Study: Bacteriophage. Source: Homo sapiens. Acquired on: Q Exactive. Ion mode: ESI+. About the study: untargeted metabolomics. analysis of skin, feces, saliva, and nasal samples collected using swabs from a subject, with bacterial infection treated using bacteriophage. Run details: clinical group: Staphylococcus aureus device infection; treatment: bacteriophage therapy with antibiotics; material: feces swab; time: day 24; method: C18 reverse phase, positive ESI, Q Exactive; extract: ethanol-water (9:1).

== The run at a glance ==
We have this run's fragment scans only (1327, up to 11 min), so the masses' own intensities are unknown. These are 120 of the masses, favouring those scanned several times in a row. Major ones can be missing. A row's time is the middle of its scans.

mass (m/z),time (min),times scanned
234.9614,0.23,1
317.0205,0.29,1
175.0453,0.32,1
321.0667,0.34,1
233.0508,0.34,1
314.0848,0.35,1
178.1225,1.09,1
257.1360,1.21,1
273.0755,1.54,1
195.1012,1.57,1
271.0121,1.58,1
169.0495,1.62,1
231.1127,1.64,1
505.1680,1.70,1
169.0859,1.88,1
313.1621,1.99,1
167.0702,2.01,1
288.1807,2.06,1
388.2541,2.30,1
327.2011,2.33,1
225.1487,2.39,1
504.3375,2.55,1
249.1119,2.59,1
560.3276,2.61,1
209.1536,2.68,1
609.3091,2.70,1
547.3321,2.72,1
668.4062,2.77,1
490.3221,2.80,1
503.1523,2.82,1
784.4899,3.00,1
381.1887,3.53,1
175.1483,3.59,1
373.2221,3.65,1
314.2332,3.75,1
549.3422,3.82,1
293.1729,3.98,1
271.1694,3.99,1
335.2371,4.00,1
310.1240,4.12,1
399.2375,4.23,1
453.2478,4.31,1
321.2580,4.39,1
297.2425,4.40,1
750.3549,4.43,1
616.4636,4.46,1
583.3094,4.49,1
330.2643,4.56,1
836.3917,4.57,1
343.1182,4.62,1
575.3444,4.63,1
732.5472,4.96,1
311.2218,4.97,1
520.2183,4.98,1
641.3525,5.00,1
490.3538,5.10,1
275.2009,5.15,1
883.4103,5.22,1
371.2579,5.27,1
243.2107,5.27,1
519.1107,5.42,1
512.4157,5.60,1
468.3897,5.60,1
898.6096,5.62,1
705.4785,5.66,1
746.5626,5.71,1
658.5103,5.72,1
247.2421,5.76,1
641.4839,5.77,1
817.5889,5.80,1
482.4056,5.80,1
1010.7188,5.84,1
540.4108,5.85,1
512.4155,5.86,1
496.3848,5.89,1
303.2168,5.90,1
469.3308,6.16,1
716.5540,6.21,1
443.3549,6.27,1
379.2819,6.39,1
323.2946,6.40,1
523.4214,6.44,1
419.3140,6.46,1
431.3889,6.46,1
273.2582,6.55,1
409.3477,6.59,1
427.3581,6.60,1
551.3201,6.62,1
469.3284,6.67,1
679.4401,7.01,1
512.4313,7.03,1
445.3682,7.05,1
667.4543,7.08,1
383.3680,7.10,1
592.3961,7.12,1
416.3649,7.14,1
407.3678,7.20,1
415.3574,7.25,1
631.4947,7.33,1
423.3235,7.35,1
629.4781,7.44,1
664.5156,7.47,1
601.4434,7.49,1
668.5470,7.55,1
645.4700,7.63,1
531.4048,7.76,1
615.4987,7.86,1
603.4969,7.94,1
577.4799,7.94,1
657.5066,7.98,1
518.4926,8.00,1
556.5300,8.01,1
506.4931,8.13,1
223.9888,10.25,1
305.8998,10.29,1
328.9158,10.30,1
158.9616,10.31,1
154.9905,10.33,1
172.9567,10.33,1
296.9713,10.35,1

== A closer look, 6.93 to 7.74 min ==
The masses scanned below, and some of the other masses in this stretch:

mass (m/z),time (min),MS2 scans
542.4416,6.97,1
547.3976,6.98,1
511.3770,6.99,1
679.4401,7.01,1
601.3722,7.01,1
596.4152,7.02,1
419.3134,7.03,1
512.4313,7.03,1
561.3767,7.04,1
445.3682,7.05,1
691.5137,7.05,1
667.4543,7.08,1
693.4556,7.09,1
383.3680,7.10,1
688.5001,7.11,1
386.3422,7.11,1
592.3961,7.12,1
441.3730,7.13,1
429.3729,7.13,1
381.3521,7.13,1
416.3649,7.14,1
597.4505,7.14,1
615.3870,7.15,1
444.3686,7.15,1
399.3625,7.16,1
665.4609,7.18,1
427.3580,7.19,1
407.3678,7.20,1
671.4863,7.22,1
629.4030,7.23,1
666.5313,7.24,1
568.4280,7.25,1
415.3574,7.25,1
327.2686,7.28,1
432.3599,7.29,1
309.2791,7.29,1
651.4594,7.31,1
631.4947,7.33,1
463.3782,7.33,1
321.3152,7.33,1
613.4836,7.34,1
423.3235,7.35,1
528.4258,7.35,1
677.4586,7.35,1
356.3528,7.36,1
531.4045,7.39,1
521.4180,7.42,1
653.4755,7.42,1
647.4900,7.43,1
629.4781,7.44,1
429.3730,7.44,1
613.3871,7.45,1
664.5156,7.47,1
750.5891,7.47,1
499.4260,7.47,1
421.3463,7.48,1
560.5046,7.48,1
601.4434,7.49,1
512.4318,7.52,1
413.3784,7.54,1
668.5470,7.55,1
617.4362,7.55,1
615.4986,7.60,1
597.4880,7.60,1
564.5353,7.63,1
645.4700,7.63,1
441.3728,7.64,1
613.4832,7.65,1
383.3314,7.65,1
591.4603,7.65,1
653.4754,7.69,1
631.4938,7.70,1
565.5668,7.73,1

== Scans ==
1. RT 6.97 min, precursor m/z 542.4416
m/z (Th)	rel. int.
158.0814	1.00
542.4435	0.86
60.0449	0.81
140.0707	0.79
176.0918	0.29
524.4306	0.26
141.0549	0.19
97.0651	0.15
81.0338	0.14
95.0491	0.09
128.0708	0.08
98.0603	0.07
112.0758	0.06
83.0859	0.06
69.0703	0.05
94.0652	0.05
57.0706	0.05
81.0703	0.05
Tentative composition C31H60NO6+. This scan alone may not settle the call. (p = 0.76).
Peak formulas, by exact mass:
542.4435 C31H60NO6+ precursor
524.4306 C31H58NO5+
176.0918 C7H14NO4+
158.0814 C7H12NO3+
141.0549 C7H9O3+
140.0707 C7H10NO2+
128.0708 C6H10NO2+
112.0758 C6H10NO+
98.0603 C5H8NO+
97.0651 C6H9O+
95.0491 C6H7O+
94.0652 C6H8N+
83.0859 C6H11+
81.0703 C6H9+
81.0338 C5H5O+
69.0703 C5H9+
60.0449 C2H6NO+
57.0706 C4H9+

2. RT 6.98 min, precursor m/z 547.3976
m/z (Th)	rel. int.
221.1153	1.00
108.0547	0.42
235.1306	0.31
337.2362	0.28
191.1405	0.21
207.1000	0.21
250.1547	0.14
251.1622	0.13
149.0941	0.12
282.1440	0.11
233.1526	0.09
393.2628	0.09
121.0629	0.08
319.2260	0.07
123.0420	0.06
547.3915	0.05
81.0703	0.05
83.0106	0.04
Tentative composition C31H56NaO6+. This ion alone may not settle the call. (p = 0.61).
Peak formulas, by exact mass:
547.3915 C31H56NaO6+ precursor
337.2362 C18H34NaO4+
251.1622 C13H24NaO3+
235.1306 C12H20NaO3+
221.1153 C11H18NaO3+
207.1000 C10H16NaO3+
191.1405 C11H20NaO+
149.0941 C8H14NaO+
123.0420 C5H8NaO2+
121.0629 C6H10NaO+
83.0106 C2H4NaO2+
81.0703 C6H9+

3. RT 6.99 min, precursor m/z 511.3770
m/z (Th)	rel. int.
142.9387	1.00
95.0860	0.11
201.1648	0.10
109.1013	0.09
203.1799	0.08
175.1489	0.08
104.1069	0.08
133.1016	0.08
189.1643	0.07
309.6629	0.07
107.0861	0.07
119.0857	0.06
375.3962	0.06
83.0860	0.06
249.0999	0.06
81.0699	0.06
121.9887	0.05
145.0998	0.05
Tentative composition C33H51O4+. This scan alone may not settle the call. Some main peaks are unassigned, so the spectrum may be mixed.

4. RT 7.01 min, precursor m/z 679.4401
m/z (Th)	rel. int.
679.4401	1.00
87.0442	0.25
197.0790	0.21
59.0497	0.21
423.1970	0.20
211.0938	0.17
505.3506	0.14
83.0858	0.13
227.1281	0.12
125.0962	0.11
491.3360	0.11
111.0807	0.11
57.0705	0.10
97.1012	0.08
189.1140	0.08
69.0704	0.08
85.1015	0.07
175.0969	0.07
Tentative composition C36H64NaO10+.
Peak formulas, by exact mass:
679.4401 C36H64NaO10+ precursor
505.3506 C28H50NaO6+
227.1281 C12H19O4+
211.0938 C9H16NaO4+
197.0790 C8H14NaO4+
175.0969 C8H15O4+
125.0962 C8H13O+
111.0807 C7H11O+
97.1012 C7H13+
87.0442 C4H7O2+
85.1015 C6H13+
83.0858 C6H11+
69.0704 C5H9+
59.0497 C3H7O+
57.0705 C4H9+

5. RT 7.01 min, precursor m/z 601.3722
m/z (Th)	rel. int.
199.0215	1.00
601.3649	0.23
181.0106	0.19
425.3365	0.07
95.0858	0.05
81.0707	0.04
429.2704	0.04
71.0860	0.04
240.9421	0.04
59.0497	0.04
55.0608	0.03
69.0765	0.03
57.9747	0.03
Likely formula C33H54O8 ([M+Na]+, ion C33H54NaO8+). (p = 0.81).
Structure candidates for C33H54O8 [M+Na]+, most likely first:
CC(C)CC(=O)CC(C)C1CCC2C3CCC4CC(OC5OC(C(=O)O)C(O)C(O)C5O)CCC4(C)C3CCC12C (12%)
not listed (88%)
Peak formulas, by exact mass:
601.3649 C33H54NaO8+ precursor
199.0215 C6H8NaO6+
181.0106 C6H6NaO5+
95.0858 C7H11+
81.0707 C6H9+

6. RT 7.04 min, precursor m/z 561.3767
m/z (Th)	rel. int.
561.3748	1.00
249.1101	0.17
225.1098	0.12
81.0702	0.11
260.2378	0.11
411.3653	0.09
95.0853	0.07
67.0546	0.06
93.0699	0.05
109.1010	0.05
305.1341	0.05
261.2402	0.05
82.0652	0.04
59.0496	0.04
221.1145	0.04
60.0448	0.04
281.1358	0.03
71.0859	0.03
Tentative composition C31H54NaO7+. This ion alone may not settle the call. (p = 0.84).
Peak formulas, by exact mass:
561.3748 C31H54NaO7+ precursor
281.1358 C13H22NaO5+
249.1101 C12H18NaO4+
225.1098 C10H18NaO4+
221.1145 C11H18NaO3+
109.1010 C8H13+
95.0853 C7H11+
93.0699 C7H9+
81.0702 C6H9+
71.0859 C5H11+
67.0546 C5H7+
59.0496 C3H7O+

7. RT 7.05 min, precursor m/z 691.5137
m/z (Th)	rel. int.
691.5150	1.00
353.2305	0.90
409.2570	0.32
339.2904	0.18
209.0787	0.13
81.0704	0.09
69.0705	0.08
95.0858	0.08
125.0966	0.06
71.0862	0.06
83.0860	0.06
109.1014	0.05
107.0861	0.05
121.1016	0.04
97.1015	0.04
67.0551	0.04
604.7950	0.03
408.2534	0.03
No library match. Ranked ion formulas (unconfirmed): C39H72NaO8+ 0.11. By mass alone: 125.0966 C8H13O+, 109.1014 C8H13+, 107.0861 C8H11+, 95.0858 C7H11+, 83.0860 C6H11+, 81.0704 C6H9+, 71.0862 C5H11+, 69.0705 C5H9+.

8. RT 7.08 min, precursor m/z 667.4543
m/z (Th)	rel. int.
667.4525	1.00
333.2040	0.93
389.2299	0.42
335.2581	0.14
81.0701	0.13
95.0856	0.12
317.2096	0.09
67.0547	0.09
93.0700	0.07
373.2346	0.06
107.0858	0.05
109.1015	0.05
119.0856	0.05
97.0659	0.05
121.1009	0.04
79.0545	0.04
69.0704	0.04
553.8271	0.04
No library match. Ranked ion formulas (unconfirmed): C39H64NaO7+ 0.38. By mass alone: 119.0856 C9H11+, 109.1015 C8H13+, 107.0858 C8H11+, 95.0856 C7H11+, 93.0700 C7H9+, 81.0701 C6H9+, 67.0547 C5H7+.

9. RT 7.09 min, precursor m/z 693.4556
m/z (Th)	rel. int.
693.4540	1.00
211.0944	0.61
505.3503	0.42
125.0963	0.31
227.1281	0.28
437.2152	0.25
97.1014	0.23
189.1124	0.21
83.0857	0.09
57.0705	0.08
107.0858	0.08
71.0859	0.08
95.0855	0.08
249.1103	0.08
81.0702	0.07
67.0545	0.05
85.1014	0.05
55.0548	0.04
Tentative composition C37H66NaO10+.
Peak formulas, by exact mass:
693.4540 C37H66NaO10+ precursor
505.3503 C28H50NaO6+
437.2152 C21H34NaO8+
249.1103 C12H18NaO4+
227.1281 C12H19O4+
211.0944 C9H16NaO4+
189.1124 C9H17O4+
125.0963 C8H13O+
107.0858 C8H11+
97.1014 C7H13+
95.0855 C7H11+
85.1014 C6H13+
83.0857 C6H11+
81.0702 C6H9+
71.0859 C5H11+
67.0545 C5H7+
57.0705 C4H9+
55.0548 C4H7+

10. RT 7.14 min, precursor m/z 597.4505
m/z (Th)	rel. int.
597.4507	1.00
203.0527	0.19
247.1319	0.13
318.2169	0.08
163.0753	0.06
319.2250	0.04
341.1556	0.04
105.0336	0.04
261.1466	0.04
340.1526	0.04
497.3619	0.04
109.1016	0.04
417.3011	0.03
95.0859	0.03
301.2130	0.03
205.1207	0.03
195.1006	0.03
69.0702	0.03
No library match. No formula scored well. By mass alone: 109.1016 C8H13+, 95.0859 C7H11+, 69.0702 C5H9+.

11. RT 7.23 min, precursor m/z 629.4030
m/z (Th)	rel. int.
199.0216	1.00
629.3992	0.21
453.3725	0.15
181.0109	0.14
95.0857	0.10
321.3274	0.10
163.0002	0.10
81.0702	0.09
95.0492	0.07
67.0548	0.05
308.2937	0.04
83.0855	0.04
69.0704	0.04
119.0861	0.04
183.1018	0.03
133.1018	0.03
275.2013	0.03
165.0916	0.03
Likely formula C35H58O8 ([M+Na]+, ion C35H58NaO8+). (p = 0.90).
Structure candidates for C35H58O8 [M+Na]+, most likely first:
Cc1c(C)c2c(c(C)c1OC1OC(C(=O)O)C(O)C(O)C1O)CCC(C)(CCCC(C)CCCC(C)CCCC(C)C)O2 (in silico) (14%)
not listed (86%)
Peak formulas, by exact mass:
629.3992 C35H58NaO8+ precursor
199.0216 C6H8NaO6+
181.0109 C6H6NaO5+
163.0002 C6H4NaO4+
95.0857 C7H11+
95.0492 C6H7O+
81.0702 C6H9+
67.0548 C5H7+

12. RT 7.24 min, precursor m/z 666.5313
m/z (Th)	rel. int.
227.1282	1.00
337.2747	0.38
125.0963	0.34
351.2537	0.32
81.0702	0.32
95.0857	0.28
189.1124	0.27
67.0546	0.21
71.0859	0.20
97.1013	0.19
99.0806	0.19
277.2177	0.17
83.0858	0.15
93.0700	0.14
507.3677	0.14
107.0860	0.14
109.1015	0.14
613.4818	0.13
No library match. Ranked ion formulas (unconfirmed): C39H72NO7+ 0.87. Assuming C39H72NO7+: peaks explained: 613.4818 C39H65O5+, 507.3677 C30H51O6+, 351.2537 C21H35O4+, 337.2747 C21H37O3+, 277.2177 C18H29O2+, 227.1282 C12H19O4+, 189.1124 C9H17O4+, 125.0963 C8H13O+, 109.1015 C8H13+, 107.0860 C8H11+, 99.0806 C6H11O+, 97.1013 C7H13+, 95.0857 C7H11+, 93.0700 C7H9+, 83.0858 C6H11+, 81.0702 C6H9+, 71.0859 C5H11+, 67.0546 C5H7+.

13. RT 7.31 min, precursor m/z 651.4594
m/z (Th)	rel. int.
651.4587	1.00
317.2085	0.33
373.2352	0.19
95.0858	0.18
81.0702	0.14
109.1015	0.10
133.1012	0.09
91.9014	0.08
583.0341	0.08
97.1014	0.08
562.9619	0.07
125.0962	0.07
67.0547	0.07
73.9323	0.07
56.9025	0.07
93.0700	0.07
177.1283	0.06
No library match. Ranked ion formulas (unconfirmed): C36H63N2O8+ 0.14. By mass alone: 133.1012 C10H13+, 125.0962 C8H13O+, 109.1015 C8H13+, 97.1014 C7H13+, 95.0858 C7H11+, 93.0700 C7H9+, 81.0702 C6H9+, 67.0547 C5H7+.

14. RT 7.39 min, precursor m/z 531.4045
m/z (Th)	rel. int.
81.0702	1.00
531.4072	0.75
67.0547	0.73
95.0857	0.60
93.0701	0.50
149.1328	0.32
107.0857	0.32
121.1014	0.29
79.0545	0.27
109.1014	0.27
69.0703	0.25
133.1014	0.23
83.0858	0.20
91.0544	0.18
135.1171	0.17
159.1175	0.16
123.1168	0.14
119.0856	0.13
Composition C33H55O5+; not identified further. (p = 0.99).
Peak formulas, by exact mass:
531.4072 C33H55O5+ precursor
159.1175 C12H15+
149.1328 C11H17+
135.1171 C10H15+
133.1014 C10H13+
123.1168 C9H15+
121.1014 C9H13+
119.0856 C9H11+
109.1014 C8H13+
107.0857 C8H11+
95.0857 C7H11+
93.0701 C7H9+
91.0544 C7H7+
83.0858 C6H11+
81.0702 C6H9+
79.0545 C6H7+
69.0703 C5H9+
67.0547 C5H7+

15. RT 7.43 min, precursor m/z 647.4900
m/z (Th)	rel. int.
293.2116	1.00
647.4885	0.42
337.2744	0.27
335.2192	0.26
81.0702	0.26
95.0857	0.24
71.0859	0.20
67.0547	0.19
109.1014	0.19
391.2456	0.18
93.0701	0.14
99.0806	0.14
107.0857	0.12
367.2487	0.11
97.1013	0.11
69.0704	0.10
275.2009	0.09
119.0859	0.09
Formula C39H66O7 ([M+H]+), rings plus double bonds: 7. No structure assigned.
Peak formulas, by exact mass:
647.4885 C39H67O7+ precursor
367.2487 C21H35O5+
337.2744 C21H37O3+
293.2116 C18H29O3+
275.2009 C18H27O2+
119.0859 C9H11+
109.1014 C8H13+
107.0857 C8H11+
99.0806 C6H11O+
97.1013 C7H13+
95.0857 C7H11+
93.0701 C7H9+
81.0702 C6H9+
71.0859 C5H11+
69.0704 C5H9+
67.0547 C5H7+

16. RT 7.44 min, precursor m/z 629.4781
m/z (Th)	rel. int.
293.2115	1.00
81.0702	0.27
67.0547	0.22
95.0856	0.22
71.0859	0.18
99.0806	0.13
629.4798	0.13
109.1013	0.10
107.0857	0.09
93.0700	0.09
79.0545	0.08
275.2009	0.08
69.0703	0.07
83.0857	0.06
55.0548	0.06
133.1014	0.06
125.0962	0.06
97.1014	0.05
Appears at about the same time as scan 15, and the two masses fit one molecule, C39H66O7, as [M+H]+ there and [M+H-H2O]+ here. So this ion is probably C39H65O6+.
Peak formulas, by exact mass:
629.4798 C39H65O6+ precursor
293.2115 C18H29O3+
275.2009 C18H27O2+
133.1014 C10H13+
125.0962 C8H13O+
109.1013 C8H13+
107.0857 C8H11+
99.0806 C6H11O+
97.1014 C7H13+
95.0856 C7H11+
93.0700 C7H9+
83.0857 C6H11+
81.0702 C6H9+
79.0545 C6H7+
71.0859 C5H11+
69.0703 C5H9+
67.0547 C5H7+
55.0548 C4H7+

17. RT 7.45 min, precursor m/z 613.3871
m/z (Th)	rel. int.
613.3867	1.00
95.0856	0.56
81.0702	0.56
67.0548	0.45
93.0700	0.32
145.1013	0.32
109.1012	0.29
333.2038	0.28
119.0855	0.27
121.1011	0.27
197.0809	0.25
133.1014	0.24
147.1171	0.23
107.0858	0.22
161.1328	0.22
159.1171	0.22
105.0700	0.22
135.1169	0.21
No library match. Ranked ion formulas (unconfirmed): C40H53O5+ 0.10. By mass alone: 161.1328 C12H17+, 159.1171 C12H15+, 147.1171 C11H15+, 145.1013 C11H13+, 135.1169 C10H15+, 133.1014 C10H13+, 121.1011 C9H13+, 119.0855 C9H11+, 109.1012 C8H13+, 107.0858 C8H11+, 105.0700 C8H9+, 95.0856 C7H11+, 93.0700 C7H9+, 81.0702 C6H9+, 67.0548 C5H7+.

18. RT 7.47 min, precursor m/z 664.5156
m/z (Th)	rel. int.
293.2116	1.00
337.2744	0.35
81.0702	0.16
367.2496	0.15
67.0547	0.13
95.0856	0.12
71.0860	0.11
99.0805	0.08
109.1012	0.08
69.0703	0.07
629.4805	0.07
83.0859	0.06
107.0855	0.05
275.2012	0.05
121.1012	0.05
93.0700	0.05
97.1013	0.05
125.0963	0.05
Appears at about the same time as scan 15, and together they fit one molecule, C39H66O7, as [M+H]+ there and [M+NH4]+ here. Without that clue: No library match. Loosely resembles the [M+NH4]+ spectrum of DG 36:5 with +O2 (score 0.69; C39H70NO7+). Ranked ion formulas (unconfirmed): C39H70NO7+ 0.85. The first would be C39H69NO7 as [M+H]+. Assuming C39H70NO7+: fragment formulas: 629.4805 C39H65O6+, 367.2496 C21H35O5+, 337.2744 C21H37O3+, 293.2116 C18H29O3+, 275.2012 C18H27O2+, 125.0963 C8H13O+, 121.1012 C9H13+, 109.1012 C8H13+, 107.0855 C8H11+, 99.0805 C6H11O+, 97.1013 C7H13+, 95.0856 C7H11+, 93.0700 C7H9+, 83.0859 C6H11+, 81.0702 C6H9+, 71.0860 C5H11+, 69.0703 C5H9+, 67.0547 C5H7+.

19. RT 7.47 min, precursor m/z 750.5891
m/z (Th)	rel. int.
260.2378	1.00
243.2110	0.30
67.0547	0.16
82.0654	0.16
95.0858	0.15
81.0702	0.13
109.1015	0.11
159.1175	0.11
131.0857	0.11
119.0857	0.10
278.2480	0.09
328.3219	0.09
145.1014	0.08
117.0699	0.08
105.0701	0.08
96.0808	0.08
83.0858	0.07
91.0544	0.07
Composition C44H80NO8+; not identified further. (p = 0.93). Likely class: Sphingolipids.
Peak formulas, by exact mass:
328.3219 C20H42NO2+
278.2480 C18H32NO+
260.2378 C18H30N+
243.2110 C18H27+
159.1175 C12H15+
145.1014 C11H13+
131.0857 C10H11+
119.0857 C9H11+
117.0699 C9H9+
109.1015 C8H13+
105.0701 C8H9+
96.0808 C6H10N+
95.0858 C7H11+
91.0544 C7H7+
83.0858 C6H11+
82.0654 C5H8N+
81.0702 C6H9+
67.0547 C5H7+

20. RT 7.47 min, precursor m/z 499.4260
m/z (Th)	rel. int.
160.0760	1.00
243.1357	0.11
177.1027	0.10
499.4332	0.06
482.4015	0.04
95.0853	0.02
[M+H]+ of C32H54N2O2; a weak lead is N-behenoyl-5-hydroxytryptamide, CCCCCCCCCCCCCCCCCCCCCC(=O)NCCc1c[nH]c2ccc(O)cc12 or something close to it. (p = 0.52). Likely class: Indoles and derivatives.
Peak formulas, by exact mass:
482.4015 C32H52NO2+
177.1027 C10H13N2O+
160.0760 C10H10NO+

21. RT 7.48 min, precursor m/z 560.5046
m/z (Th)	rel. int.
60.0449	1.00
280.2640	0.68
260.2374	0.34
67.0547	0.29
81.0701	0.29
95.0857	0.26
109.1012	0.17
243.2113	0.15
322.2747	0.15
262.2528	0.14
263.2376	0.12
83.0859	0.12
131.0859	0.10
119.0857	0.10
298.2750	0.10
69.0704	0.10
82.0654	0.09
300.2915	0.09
Tentatively the lipid Cer 36:3;O3 (C36H67NO4, [M+H-H2O]+). (p = 0.74).
Peak formulas, by exact mass:
322.2747 C20H36NO2+
300.2915 C18H38NO2+
298.2750 C18H36NO2+
280.2640 C18H34NO+
263.2376 C18H31O+
262.2528 C18H32N+
260.2374 C18H30N+
243.2113 C18H27+
131.0859 C10H11+
119.0857 C9H11+
109.1012 C8H13+
95.0857 C7H11+
83.0859 C6H11+
82.0654 C5H8N+
81.0701 C6H9+
69.0704 C5H9+
67.0547 C5H7+
60.0449 C2H6NO+

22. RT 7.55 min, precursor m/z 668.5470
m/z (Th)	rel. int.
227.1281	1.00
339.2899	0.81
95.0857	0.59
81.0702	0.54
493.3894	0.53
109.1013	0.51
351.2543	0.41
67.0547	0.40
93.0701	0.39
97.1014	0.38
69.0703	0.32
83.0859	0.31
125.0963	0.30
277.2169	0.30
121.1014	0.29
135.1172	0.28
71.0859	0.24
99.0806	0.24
Tentative composition C39H74NO7+.
Peak formulas, by exact mass:
493.3894 C30H53O5+
351.2543 C21H35O4+
339.2899 C21H39O3+
277.2169 C18H29O2+
227.1281 C12H19O4+
135.1172 C10H15+
125.0963 C8H13O+
121.1014 C9H13+
109.1013 C8H13+
99.0806 C6H11O+
97.1014 C7H13+
95.0857 C7H11+
93.0701 C7H9+
83.0859 C6H11+
81.0702 C6H9+
71.0859 C5H11+
69.0703 C5H9+
67.0547 C5H7+

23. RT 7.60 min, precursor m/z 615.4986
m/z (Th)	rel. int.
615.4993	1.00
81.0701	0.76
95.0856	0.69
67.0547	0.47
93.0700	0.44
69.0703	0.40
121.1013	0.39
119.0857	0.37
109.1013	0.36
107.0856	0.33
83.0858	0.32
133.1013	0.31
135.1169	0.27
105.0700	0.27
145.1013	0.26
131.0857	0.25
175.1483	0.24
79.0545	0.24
Likely formula C39H66O5 ([M+H]+, ion C39H67O5+). (p = 0.96). Likely class: Glycerolipids.
Peak formulas, by exact mass:
615.4993 C39H67O5+ precursor
175.1483 C13H19+
145.1013 C11H13+
135.1169 C10H15+
133.1013 C10H13+
131.0857 C10H11+
121.1013 C9H13+
119.0857 C9H11+
109.1013 C8H13+
107.0856 C8H11+
105.0700 C8H9+
95.0856 C7H11+
93.0700 C7H9+
83.0858 C6H11+
81.0701 C6H9+
79.0545 C6H7+
69.0703 C5H9+
67.0547 C5H7+

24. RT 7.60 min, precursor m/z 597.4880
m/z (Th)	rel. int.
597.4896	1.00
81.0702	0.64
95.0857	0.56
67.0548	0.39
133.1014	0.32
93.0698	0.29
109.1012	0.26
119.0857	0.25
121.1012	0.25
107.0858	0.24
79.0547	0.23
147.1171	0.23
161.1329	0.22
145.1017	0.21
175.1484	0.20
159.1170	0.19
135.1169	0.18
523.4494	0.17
Appears at about the same time as scan 23, and the two masses fit one molecule, C39H66O5, as [M+H]+ there and [M+H-H2O]+ here. The ion is then C39H65O4+.
Peak formulas, by exact mass:
597.4896 C39H65O4+ precursor
523.4494 C36H59O2+
175.1484 C13H19+
161.1329 C12H17+
159.1170 C12H15+
147.1171 C11H15+
145.1017 C11H13+
135.1169 C10H15+
133.1014 C10H13+
121.1012 C9H13+
119.0857 C9H11+
109.1012 C8H13+
107.0858 C8H11+
95.0857 C7H11+
93.0698 C7H9+
81.0702 C6H9+
79.0547 C6H7+
67.0548 C5H7+

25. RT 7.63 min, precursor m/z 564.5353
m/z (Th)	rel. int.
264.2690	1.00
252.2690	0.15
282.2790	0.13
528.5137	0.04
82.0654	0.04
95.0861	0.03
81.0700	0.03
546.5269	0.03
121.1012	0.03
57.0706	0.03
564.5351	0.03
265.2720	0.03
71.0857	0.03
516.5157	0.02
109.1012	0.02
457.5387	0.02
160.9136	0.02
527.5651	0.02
Lipid: Cer 18:1;O2/18:1 (C36H69NO3, [M+H]+).
Peak formulas, by exact mass:
564.5351 C36H70NO3+ precursor
282.2790 C18H36NO+
264.2690 C18H34N+
252.2690 C17H34N+

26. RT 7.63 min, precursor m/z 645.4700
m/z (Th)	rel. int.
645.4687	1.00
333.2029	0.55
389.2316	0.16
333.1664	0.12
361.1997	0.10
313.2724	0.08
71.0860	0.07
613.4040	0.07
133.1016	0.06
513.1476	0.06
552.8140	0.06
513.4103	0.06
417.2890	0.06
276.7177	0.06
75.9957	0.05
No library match. No formula scored well. By mass alone: 133.1016 C10H13+, 71.0860 C5H11+.

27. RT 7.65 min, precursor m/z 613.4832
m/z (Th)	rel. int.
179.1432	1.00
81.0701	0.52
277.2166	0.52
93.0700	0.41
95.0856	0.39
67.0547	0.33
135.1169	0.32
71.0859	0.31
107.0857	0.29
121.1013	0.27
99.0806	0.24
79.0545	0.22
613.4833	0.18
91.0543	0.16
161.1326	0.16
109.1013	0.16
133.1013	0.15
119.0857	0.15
Composition C39H65O5+; not identified further. This ion alone may not settle the call. (p = 0.93).
Peak formulas, by exact mass:
613.4833 C39H65O5+ precursor
277.2166 C18H29O2+
179.1432 C12H19O+
161.1326 C12H17+
135.1169 C10H15+
133.1013 C10H13+
121.1013 C9H13+
119.0857 C9H11+
109.1013 C8H13+
107.0857 C8H11+
99.0806 C6H11O+
95.0856 C7H11+
93.0700 C7H9+
91.0543 C7H7+
81.0701 C6H9+
79.0545 C6H7+
71.0859 C5H11+
67.0547 C5H7+

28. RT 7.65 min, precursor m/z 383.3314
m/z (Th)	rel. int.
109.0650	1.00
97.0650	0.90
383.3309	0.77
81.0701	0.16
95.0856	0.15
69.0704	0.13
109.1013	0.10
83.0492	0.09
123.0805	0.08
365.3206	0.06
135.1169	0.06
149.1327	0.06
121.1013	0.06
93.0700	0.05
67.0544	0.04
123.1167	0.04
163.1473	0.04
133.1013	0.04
Composition C27H43O+; not identified further. (p = 1.00).
Peak formulas, by exact mass:
383.3309 C27H43O+ precursor
365.3206 C27H41+
149.1327 C11H17+
135.1169 C10H15+
123.1167 C9H15+
123.0805 C8H11O+
121.1013 C9H13+
109.1013 C8H13+
109.0650 C7H9O+
97.0650 C6H9O+
95.0856 C7H11+
93.0700 C7H9+
83.0492 C5H7O+
81.0701 C6H9+
69.0704 C5H9+
67.0544 C5H7+

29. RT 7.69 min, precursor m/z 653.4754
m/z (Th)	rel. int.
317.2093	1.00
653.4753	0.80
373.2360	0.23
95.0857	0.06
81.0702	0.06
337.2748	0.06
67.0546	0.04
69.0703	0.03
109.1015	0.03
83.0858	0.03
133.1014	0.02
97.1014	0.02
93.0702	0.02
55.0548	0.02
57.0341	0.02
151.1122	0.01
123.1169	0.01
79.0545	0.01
Likely formula C39H66O6 ([M+Na]+, ion C39H66NaO6+). (p = 0.75).
Peak formulas, by exact mass:
653.4753 C39H66NaO6+ precursor
373.2360 C21H34NaO4+
337.2748 C21H37O3+
317.2093 C18H30NaO3+
95.0857 C7H11+
81.0702 C6H9+

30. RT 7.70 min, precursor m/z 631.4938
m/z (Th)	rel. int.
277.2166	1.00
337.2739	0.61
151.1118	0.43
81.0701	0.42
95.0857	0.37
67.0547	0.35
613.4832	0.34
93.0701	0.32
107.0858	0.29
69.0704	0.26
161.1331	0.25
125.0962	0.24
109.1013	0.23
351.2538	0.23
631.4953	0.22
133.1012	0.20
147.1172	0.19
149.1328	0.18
Comes out with scan 29, and the two masses fit one molecule, C39H66O6, as [M+Na]+ there and [M+H]+ here. That would make the ion C39H67O6+.
Peak formulas, by exact mass:
631.4953 C39H67O6+ precursor
613.4832 C39H65O5+
351.2538 C21H35O4+
337.2739 C21H37O3+
277.2166 C18H29O2+
161.1331 C12H17+
151.1118 C10H15O+
149.1328 C11H17+
147.1172 C11H15+
133.1012 C10H13+
125.0962 C8H13O+
109.1013 C8H13+
107.0858 C8H11+
95.0857 C7H11+
93.0701 C7H9+
81.0701 C6H9+
69.0704 C5H9+
67.0547 C5H7+

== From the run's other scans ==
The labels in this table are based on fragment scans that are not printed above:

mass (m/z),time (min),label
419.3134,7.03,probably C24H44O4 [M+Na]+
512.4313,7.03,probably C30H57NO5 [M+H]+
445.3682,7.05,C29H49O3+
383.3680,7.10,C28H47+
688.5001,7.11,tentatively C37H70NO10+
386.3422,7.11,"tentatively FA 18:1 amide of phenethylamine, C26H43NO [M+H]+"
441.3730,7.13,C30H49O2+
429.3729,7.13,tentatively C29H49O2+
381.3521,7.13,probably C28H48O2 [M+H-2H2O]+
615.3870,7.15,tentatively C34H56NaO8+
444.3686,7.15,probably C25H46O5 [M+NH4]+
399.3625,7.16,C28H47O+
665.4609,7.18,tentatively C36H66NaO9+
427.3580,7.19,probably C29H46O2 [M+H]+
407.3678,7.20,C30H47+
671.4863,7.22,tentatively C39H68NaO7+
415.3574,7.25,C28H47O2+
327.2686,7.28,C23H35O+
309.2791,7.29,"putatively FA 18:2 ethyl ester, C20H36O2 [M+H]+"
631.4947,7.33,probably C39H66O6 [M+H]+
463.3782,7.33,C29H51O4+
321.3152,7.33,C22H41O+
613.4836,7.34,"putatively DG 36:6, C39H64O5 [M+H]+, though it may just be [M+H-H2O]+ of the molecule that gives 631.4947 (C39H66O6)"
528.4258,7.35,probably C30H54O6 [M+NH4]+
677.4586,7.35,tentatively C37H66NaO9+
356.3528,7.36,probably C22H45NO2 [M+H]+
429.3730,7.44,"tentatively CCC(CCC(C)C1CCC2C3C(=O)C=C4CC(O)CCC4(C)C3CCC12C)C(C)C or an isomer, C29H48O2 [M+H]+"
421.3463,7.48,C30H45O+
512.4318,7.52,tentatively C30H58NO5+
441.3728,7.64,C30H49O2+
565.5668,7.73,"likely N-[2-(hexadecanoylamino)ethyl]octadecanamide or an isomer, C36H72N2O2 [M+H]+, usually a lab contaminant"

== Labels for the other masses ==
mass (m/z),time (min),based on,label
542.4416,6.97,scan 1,tentatively C31H60NO6+
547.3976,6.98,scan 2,tentatively C31H56NaO6+
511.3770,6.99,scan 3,tentatively C33H51O4+ (the spectrum may be mixed)
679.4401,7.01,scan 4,tentatively C36H64NaO10+
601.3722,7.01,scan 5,probably C33H54O8 [M+Na]+
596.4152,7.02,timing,probably [M+NH4]+ of the molecule that gives 601.3722 (C33H54O8)
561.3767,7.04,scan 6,tentatively C31H54NaO7+
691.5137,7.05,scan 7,no label
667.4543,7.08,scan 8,no label
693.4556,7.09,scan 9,tentatively C37H66NaO10+
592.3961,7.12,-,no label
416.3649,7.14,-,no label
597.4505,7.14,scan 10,no label
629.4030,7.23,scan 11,probably C35H58O8 [M+Na]+
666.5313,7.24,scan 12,no label
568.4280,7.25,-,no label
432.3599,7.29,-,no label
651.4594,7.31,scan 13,no label
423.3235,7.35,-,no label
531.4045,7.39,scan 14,C33H55O5+
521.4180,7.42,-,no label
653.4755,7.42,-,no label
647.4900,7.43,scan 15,probably C39H66O7 [M+H]+
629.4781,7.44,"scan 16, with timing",probably [M+H-H2O]+ of the molecule that gives 647.4900 (C39H66O7)
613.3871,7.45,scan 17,no label
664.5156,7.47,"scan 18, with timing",probably [M+NH4]+ of the molecule that gives 647.4900 (C39H66O7)
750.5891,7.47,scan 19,C44H80NO8+
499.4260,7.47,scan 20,"tentatively N-behenoyl-5-hydroxytryptamide or an isomer, C32H54N2O2 [M+H]+"
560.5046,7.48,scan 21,"tentatively Cer 36:3;O3, C36H67NO4 [M+H-H2O]+"
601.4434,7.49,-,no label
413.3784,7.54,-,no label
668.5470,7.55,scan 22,tentatively C39H74NO7+
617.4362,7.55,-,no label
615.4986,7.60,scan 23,probably C39H66O5 [M+H]+
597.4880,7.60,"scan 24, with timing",probably [M+H-H2O]+ of the molecule that gives 615.4986 (C39H66O5)
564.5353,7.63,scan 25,"Cer 18:1;O2/18:1, C36H69NO3 [M+H]+"
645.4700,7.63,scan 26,no label
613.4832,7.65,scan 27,probably C39H65O5+
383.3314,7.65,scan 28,C27H43O+
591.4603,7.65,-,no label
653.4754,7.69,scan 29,probably C39H66O6 [M+Na]+
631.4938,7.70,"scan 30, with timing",probably [M+H]+ of the molecule that gives 653.4754 (C39H66O6)

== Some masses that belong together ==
- At 7.01 min, 2 masses probably come from one molecule, C33H54O8: 601.3722 [M+Na]+ and 596.4152 [M+NH4]+.
- At 7.43 min, 3 masses probably come from one molecule, C39H66O7: 647.4900 [M+H]+, 664.5156 [M+NH4]+ and 629.4781 [M+H-H2O]+.
- At 7.60 min, 2 masses probably come from one molecule, C39H66O5: 615.4986 [M+H]+ and 597.4880 [M+H-H2O]+.
- At 7.69 min, 2 masses probably come from one molecule, C39H66O6: 653.4754 [M+Na]+ and 631.4938 [M+H]+.